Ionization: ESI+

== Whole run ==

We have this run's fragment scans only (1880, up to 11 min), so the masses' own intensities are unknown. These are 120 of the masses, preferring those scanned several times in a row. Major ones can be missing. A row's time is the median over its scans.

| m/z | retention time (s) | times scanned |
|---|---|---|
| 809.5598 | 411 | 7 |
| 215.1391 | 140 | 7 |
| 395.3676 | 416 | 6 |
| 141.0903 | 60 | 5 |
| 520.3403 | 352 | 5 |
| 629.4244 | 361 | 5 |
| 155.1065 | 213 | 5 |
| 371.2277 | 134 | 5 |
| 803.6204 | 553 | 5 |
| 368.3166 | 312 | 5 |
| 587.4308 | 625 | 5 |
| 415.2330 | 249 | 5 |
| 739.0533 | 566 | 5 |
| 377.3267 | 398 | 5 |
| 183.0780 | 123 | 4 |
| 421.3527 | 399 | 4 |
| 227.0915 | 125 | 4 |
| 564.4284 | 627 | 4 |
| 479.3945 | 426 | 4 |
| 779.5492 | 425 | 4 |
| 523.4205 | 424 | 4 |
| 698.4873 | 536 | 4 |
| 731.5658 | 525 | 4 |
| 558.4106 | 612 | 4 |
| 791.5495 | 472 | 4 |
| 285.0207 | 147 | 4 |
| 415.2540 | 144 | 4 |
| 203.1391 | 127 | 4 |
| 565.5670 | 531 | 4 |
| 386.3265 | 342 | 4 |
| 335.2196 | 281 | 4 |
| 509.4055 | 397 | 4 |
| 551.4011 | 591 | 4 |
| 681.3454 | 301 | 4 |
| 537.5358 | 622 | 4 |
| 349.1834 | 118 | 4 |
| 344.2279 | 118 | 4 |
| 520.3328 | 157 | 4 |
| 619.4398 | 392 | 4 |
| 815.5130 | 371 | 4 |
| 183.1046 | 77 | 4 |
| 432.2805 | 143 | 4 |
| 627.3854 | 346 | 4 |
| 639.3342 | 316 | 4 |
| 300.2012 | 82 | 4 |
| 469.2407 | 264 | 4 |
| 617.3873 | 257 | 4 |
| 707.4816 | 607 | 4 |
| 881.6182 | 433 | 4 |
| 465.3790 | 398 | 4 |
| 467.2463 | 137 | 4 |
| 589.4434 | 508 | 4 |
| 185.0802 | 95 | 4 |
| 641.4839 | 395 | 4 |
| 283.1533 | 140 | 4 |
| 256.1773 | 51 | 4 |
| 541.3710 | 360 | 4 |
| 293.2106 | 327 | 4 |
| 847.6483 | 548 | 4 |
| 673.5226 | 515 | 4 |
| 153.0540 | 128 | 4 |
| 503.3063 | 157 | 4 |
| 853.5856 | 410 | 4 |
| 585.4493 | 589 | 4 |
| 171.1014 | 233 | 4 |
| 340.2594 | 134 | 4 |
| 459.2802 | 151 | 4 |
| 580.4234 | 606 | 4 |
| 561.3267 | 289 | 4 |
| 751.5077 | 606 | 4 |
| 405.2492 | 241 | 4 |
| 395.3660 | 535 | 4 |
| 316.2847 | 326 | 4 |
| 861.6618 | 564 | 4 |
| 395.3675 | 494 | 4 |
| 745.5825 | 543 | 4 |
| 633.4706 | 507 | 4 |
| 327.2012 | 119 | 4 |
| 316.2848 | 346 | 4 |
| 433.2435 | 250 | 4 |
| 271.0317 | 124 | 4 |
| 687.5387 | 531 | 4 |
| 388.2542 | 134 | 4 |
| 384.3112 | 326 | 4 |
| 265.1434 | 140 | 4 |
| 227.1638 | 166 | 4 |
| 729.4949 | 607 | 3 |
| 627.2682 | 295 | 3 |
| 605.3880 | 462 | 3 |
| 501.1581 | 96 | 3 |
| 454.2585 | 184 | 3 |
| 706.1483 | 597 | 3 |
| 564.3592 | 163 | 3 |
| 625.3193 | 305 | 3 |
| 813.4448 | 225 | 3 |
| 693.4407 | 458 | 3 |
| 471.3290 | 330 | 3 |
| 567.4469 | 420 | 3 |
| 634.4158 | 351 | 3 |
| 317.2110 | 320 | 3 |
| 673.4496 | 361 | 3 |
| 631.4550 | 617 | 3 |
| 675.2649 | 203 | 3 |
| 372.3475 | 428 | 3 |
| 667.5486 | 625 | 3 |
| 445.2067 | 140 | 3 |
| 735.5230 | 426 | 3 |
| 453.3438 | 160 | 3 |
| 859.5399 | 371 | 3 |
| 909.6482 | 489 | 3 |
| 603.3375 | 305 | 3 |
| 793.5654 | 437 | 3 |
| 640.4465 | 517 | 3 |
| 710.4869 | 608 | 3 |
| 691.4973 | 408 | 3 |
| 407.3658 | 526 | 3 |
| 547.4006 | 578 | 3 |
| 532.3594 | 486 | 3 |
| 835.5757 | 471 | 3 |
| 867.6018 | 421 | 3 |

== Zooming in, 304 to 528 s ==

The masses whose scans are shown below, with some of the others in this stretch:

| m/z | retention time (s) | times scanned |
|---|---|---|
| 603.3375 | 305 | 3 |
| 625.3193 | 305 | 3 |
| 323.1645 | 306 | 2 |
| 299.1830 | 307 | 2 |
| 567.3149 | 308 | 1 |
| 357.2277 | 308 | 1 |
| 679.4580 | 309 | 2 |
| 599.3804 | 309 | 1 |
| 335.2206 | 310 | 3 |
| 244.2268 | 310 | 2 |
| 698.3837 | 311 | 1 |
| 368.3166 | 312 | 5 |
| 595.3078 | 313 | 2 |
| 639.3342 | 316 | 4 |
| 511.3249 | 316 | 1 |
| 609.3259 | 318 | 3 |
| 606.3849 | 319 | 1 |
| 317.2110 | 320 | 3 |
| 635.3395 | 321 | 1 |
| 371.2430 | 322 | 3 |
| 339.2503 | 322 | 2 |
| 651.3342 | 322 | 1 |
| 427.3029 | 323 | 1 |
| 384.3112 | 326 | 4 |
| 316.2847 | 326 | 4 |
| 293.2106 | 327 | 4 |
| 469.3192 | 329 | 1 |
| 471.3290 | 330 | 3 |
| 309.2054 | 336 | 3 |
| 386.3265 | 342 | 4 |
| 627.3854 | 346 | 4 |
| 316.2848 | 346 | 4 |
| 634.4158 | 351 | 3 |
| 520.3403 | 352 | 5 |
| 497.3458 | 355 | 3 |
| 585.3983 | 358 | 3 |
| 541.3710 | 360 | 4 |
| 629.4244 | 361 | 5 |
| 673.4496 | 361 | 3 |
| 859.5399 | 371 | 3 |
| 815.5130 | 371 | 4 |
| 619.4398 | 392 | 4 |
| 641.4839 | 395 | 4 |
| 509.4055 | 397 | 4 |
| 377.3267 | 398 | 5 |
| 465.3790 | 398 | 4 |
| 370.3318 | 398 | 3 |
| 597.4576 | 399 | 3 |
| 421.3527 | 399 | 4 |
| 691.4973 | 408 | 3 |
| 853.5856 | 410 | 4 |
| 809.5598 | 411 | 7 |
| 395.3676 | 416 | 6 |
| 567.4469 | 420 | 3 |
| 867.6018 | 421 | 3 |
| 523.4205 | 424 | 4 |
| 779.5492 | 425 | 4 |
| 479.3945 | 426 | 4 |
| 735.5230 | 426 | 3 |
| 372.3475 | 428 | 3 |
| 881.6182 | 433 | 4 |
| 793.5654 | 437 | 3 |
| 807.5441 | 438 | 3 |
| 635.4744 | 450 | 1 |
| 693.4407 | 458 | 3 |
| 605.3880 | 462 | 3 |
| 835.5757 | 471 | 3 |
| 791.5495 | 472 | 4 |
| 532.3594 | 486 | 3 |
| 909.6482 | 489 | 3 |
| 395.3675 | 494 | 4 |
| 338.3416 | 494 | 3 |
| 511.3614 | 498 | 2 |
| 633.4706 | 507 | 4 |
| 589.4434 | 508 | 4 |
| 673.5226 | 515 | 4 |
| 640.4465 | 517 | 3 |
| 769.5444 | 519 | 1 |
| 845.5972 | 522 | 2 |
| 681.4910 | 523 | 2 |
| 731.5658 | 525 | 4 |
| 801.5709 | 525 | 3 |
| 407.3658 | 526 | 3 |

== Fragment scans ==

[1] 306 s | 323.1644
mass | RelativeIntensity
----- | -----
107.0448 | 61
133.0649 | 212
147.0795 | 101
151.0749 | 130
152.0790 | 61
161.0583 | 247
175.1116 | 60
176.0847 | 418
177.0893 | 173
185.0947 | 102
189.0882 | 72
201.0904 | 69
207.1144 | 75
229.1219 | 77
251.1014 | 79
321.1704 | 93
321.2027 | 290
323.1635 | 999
Tentative composition C21H23O3+. This scan alone may not settle the call.

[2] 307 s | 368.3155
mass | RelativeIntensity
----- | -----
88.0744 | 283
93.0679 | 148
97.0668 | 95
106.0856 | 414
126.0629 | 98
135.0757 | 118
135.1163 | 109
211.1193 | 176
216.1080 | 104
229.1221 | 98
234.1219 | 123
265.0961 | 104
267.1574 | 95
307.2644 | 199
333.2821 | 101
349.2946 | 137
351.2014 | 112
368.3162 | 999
Composition C22H42NO3+; not identified further. This scan alone may not settle the call.

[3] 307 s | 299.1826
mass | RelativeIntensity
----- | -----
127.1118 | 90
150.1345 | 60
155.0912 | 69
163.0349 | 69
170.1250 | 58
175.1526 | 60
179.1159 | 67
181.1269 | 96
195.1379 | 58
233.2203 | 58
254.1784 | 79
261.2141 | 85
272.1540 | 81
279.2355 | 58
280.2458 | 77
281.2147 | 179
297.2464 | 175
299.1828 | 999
Fragments with one fitting formula: 127.1118 C8H15O+.

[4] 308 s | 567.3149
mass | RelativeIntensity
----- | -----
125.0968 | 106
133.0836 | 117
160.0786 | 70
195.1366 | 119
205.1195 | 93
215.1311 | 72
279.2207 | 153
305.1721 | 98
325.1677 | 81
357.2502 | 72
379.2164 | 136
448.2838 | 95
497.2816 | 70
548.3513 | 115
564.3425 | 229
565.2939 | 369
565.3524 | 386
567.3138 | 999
Tentative composition C28H48NaO10+. This scan alone may not settle the call.

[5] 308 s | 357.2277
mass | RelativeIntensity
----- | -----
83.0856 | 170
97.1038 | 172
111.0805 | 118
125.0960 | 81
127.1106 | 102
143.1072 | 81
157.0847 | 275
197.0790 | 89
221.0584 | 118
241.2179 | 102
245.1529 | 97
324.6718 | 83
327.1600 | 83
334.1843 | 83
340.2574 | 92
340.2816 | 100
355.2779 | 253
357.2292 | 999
Fragments with one fitting formula: 125.0960 C8H13O+, 111.0805 C7H11O+, 83.0856 C6H11+.

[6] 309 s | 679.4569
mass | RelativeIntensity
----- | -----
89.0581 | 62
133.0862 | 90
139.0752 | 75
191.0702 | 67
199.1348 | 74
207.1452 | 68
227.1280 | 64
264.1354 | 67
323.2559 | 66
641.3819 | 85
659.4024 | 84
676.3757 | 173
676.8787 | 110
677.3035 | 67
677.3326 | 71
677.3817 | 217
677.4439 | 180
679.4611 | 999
Fragments with one fitting formula: 139.0752 C8H11O2+, 133.0862 C6H13O3+. Often a marker: 133.0862 (polyethylene glycol unit); isomers are possible.

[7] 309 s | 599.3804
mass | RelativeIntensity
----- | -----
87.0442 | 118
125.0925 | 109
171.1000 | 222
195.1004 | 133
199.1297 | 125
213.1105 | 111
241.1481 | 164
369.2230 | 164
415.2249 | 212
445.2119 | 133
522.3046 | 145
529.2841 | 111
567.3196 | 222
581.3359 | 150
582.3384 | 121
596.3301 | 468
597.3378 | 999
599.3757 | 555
Fragments with one fitting formula: 87.0442 C4H7O2+.

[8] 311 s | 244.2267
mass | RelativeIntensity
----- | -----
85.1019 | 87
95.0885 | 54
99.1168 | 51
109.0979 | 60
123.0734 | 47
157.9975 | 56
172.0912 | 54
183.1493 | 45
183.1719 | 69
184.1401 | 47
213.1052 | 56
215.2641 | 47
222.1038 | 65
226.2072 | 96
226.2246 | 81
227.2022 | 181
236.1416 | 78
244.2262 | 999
Composition C14H30NO2+; not identified further. This scan alone may not settle the call.

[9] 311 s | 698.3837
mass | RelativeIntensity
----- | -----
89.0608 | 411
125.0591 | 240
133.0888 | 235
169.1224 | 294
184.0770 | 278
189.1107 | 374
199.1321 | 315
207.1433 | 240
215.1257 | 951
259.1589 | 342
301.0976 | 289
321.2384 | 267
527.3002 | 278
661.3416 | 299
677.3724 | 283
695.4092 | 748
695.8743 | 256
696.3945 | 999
Fragments with one fitting formula: 169.1224 C10H17O2+, 125.0591 C7H9O2+.

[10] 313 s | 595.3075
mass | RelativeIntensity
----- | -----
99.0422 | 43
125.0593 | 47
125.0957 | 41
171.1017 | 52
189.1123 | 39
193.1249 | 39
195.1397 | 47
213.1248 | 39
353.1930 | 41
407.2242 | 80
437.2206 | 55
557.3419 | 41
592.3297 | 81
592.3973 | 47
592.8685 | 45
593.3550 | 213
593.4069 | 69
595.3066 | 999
Fragments with one fitting formula: 171.1017 C9H15O3+, 125.0957 C8H13O+, 125.0593 C7H9O2+.

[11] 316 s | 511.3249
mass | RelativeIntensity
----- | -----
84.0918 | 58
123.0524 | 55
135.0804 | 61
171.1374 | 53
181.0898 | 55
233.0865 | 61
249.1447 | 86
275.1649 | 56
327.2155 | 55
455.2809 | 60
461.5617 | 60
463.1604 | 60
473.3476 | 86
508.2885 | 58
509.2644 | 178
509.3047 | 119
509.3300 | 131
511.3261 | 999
Fragments with one fitting formula: 171.1374 C10H19O2+, 135.0804 C9H11O+.

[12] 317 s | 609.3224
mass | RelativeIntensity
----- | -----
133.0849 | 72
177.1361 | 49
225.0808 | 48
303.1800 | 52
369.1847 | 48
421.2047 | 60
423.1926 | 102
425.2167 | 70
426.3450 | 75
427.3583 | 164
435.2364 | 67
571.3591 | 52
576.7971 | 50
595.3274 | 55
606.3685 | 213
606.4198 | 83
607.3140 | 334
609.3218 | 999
Tentative composition C30H50NaO11+. This ion alone may not settle the call.

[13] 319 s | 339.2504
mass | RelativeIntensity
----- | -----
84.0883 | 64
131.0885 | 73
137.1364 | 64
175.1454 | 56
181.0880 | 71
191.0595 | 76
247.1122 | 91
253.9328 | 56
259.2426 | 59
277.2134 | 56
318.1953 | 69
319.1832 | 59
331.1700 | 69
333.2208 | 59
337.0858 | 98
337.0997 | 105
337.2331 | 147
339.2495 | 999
Tentative composition C18H36NaO4+.

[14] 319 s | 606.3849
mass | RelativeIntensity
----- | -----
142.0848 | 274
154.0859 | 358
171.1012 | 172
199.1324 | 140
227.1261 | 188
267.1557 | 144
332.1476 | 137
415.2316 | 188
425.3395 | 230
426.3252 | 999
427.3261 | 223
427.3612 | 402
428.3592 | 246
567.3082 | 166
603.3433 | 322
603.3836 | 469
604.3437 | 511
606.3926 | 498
Fragments with one fitting formula: 171.1012 C9H15O3+, 154.0859 C8H12NO2+.

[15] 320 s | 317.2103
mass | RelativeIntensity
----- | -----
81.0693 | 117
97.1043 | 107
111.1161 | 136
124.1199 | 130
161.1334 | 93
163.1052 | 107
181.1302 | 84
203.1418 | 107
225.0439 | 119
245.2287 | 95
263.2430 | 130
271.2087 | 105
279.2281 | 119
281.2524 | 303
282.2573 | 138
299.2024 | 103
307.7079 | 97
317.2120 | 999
Composition C20H29O3+; not identified further. This scan alone may not settle the call.

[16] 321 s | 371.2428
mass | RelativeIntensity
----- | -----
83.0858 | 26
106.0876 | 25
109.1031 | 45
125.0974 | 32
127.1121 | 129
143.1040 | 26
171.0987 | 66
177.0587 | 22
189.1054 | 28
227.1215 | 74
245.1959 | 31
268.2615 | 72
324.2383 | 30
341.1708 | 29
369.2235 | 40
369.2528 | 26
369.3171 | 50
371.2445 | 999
Tentative composition C20H35O6+.

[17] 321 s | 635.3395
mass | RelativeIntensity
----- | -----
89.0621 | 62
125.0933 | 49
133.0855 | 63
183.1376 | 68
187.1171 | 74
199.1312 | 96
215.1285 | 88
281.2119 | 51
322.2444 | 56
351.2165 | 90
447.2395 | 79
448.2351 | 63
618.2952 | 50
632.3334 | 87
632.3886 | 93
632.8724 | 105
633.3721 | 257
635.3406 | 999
Tentative composition C30H47N6O9+. This spectrum alone may not be enough to confirm it.

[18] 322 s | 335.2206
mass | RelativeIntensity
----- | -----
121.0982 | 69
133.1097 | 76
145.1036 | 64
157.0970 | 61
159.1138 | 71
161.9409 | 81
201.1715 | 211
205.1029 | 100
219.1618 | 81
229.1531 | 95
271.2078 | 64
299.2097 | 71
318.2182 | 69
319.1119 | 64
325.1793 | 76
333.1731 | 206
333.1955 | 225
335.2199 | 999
Composition C20H31O4+; not identified further. This scan alone may not settle the call.

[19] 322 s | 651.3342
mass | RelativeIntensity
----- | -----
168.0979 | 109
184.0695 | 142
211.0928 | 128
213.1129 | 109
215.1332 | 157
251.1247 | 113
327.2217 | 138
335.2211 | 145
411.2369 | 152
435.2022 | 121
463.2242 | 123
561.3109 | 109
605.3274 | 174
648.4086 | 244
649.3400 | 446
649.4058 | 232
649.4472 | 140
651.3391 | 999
Mass differences fit CH2O2 to 605.3274.

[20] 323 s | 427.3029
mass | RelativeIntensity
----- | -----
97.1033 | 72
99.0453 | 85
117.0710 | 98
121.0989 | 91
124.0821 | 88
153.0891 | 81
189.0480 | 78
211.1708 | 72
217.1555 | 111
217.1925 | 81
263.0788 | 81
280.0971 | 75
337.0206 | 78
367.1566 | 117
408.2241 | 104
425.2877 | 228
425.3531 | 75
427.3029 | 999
Tentative composition C22H44NaO6+.

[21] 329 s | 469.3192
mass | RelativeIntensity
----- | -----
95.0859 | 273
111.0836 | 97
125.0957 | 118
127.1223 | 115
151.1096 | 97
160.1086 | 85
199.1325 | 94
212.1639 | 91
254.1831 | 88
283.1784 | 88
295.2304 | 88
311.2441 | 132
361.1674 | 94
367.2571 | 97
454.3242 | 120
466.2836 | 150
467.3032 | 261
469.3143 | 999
Fragments with one fitting formula: 125.0957 C8H13O+.

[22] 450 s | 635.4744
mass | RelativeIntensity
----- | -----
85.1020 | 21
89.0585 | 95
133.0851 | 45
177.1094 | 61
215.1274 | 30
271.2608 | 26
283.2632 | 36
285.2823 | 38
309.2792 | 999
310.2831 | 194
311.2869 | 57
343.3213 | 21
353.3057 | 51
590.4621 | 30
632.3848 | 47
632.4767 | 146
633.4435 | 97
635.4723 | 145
[M+H]+ of C34H66O10; a weak lead is CCCCCCCCC=CCCCCCCCC(=O)OCCOCCOCCOCCOCCOCCOCCOCCO or something close to it.
Annotated peaks:
- 635.4723 = C34H67O10+ precursor
- 353.3057 = C22H41O3+
- 309.2792 = C20H37O2+

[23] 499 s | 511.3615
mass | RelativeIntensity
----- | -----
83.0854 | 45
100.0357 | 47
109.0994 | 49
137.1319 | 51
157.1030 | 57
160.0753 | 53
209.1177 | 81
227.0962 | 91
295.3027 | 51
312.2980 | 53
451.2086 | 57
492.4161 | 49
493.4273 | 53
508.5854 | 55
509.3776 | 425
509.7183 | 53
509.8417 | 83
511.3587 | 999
Fragments with one fitting formula: 137.1319 C10H17+, 83.0854 C6H11+.

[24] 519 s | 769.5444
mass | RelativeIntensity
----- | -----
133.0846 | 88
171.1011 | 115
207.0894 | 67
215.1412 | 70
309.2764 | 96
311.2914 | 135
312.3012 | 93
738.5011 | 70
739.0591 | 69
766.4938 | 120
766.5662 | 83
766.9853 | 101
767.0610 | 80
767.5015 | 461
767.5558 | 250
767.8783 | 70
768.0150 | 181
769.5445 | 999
Mass differences fit CH5N to 738.5011. Fragments with one fitting formula: 171.1011 C9H15O3+.

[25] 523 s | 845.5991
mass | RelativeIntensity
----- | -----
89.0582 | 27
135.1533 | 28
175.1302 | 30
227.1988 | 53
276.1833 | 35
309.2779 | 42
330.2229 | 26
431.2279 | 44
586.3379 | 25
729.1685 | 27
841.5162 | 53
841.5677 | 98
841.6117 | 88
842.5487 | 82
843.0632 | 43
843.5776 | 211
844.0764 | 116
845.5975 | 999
Tentative composition C44H86NaO13+. This scan alone may not settle the call.

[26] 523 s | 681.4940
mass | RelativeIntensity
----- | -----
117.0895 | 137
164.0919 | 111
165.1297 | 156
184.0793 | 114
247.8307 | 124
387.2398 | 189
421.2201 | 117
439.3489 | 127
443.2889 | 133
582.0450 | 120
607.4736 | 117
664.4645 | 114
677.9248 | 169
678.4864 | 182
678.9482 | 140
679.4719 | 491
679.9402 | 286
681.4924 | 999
Fragments with one fitting formula: 164.0919 C6H14NO4+.

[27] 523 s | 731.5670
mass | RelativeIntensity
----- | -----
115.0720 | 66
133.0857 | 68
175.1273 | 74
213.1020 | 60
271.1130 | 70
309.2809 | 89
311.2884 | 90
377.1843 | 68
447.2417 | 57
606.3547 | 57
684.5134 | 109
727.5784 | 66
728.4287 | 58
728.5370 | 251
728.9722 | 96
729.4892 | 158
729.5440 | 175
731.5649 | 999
Fragments with one fitting formula: 133.0857 C6H13O3+. Often a marker: 133.0857 (polyethylene glycol unit); isomers are possible.

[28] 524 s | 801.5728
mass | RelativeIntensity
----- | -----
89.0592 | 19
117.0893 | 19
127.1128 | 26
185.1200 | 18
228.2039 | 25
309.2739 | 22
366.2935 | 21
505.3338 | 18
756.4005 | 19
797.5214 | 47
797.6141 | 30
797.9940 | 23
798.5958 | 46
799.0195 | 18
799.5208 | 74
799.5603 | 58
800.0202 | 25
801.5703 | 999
Tentative composition C42H82NaO12+. This scan alone may not settle the call.

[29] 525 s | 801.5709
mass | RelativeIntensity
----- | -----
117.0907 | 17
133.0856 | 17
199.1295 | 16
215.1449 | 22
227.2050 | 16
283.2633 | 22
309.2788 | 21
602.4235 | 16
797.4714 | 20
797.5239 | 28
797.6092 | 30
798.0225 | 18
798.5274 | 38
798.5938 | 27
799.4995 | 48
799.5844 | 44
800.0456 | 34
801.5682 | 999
Tentative composition C42H82NaO12+. This scan alone may not settle the call.

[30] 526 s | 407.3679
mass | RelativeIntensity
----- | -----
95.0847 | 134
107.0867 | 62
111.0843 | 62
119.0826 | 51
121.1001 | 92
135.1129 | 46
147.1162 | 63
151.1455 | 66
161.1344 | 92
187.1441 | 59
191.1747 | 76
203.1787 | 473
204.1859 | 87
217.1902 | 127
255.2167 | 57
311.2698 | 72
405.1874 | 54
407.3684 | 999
Composition C30H47+; not identified further. This scan alone may not settle the call.

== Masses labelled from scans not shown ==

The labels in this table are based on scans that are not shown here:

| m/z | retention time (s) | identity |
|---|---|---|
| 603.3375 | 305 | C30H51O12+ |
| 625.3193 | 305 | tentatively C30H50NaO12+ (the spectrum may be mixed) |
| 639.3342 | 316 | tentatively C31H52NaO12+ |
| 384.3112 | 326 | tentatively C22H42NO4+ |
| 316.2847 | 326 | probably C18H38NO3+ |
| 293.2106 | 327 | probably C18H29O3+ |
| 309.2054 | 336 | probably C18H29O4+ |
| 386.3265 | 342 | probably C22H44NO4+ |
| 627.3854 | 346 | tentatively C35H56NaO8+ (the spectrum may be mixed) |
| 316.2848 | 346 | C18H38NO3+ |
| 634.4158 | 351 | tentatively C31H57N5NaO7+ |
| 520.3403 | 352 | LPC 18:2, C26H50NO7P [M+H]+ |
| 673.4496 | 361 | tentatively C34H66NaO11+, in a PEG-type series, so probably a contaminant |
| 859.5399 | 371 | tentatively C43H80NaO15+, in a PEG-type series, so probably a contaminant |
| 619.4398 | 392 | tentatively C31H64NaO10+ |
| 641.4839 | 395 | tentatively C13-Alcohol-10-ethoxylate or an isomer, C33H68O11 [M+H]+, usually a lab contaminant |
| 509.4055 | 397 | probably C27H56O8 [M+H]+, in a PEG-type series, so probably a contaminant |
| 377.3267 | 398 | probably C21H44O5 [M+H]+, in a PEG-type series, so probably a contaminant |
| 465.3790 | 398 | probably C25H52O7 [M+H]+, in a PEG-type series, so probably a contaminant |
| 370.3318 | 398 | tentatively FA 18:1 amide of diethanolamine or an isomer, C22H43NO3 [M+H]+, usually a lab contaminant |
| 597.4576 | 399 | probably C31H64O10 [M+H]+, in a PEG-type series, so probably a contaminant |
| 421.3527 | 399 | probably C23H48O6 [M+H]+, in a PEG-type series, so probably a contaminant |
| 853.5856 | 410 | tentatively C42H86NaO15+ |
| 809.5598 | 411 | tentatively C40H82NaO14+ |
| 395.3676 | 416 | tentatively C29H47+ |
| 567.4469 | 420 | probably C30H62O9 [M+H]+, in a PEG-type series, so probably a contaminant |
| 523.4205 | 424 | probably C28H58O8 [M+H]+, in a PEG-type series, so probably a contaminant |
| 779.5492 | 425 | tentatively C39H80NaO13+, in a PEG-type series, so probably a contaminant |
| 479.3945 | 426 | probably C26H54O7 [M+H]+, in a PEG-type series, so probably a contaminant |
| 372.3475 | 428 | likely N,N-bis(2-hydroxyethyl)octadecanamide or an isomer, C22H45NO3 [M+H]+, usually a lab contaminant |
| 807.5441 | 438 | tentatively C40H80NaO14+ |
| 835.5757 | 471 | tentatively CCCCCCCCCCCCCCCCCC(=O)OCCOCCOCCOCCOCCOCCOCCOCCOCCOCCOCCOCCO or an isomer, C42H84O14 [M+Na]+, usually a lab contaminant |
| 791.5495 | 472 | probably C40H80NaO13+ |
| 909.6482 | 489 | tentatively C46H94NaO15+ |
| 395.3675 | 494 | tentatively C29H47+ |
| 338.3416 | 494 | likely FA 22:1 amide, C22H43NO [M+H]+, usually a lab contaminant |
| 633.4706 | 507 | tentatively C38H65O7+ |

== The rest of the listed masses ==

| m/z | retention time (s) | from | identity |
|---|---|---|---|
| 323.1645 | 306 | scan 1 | tentatively C21H23O3+ |
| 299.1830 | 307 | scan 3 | unknown |
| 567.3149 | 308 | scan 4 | tentatively C28H48NaO10+ |
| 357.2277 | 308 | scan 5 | unknown |
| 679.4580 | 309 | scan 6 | unknown |
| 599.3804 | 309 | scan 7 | unknown |
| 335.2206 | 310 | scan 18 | probably C20H31O4+ |
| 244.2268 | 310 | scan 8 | probably C14H30NO2+ |
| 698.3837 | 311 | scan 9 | unknown |
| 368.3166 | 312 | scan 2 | probably C22H42NO3+ |
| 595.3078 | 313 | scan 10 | unknown |
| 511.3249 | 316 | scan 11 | unknown |
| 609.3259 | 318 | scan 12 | tentatively C30H50NaO11+ |
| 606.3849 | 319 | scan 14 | unknown |
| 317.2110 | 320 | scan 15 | probably C20H29O3+ |
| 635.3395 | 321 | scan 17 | tentatively C30H47N6O9+ |
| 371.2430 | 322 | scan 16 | tentatively C20H35O6+ |
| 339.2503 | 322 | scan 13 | tentatively C18H36NaO4+ |
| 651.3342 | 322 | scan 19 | unknown |
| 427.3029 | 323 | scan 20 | tentatively C22H44NaO6+, in a PEG-type series, so probably a contaminant |
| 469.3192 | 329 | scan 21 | unknown |
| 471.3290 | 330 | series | probably a PEG-type polymer or detergent, one of a series 44.026 Da apart in neutral mass |
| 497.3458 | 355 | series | probably a PEG-type polymer or detergent, one of a series 44.026 Da apart in neutral mass |
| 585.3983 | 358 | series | probably a PEG-type polymer or detergent, one of a series 44.026 Da apart in neutral mass |
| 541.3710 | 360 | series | probably a PEG-type polymer or detergent, one of a series 44.026 Da apart in neutral mass |
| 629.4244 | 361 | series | probably a PEG-type polymer or detergent, one of a series 44.026 Da apart in neutral mass |
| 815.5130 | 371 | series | probably a PEG-type polymer or detergent, one of a series 44.026 Da apart in neutral mass |
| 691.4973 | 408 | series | probably a PEG-type polymer or detergent, one of a series 44.026 Da apart in neutral mass |
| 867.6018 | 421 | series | probably a PEG-type polymer or detergent, one of a series 44.026 Da apart in neutral mass |
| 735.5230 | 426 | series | probably a PEG-type polymer or detergent, one of a series 44.026 Da apart in neutral mass |
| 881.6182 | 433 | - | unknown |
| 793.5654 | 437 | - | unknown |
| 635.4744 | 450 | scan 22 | tentatively CCCCCCCCC=CCCCCCCCC(=O)OCCOCCOCCOCCOCCOCCOCCOCCO or an isomer, C34H66O10 [M+H]+, usually a lab contaminant |
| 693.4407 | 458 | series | probably a PEG-type polymer or detergent, one of a series 44.026 Da apart in neutral mass |
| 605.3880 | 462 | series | probably a PEG-type polymer or detergent, one of a series 44.026 Da apart in neutral mass |
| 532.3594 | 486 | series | probably a PEG-type polymer or detergent, one of a series 44.026 Da apart in neutral mass |
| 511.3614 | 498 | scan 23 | unknown |
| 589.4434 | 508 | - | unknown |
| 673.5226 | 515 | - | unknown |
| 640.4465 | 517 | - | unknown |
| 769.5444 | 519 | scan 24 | unknown |
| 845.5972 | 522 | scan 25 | tentatively C44H86NaO13+ |
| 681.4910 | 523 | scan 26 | unknown |
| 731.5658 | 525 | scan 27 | unknown |
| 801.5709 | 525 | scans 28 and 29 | tentatively C42H82NaO12+ |
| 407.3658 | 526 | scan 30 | probably C30H47+ |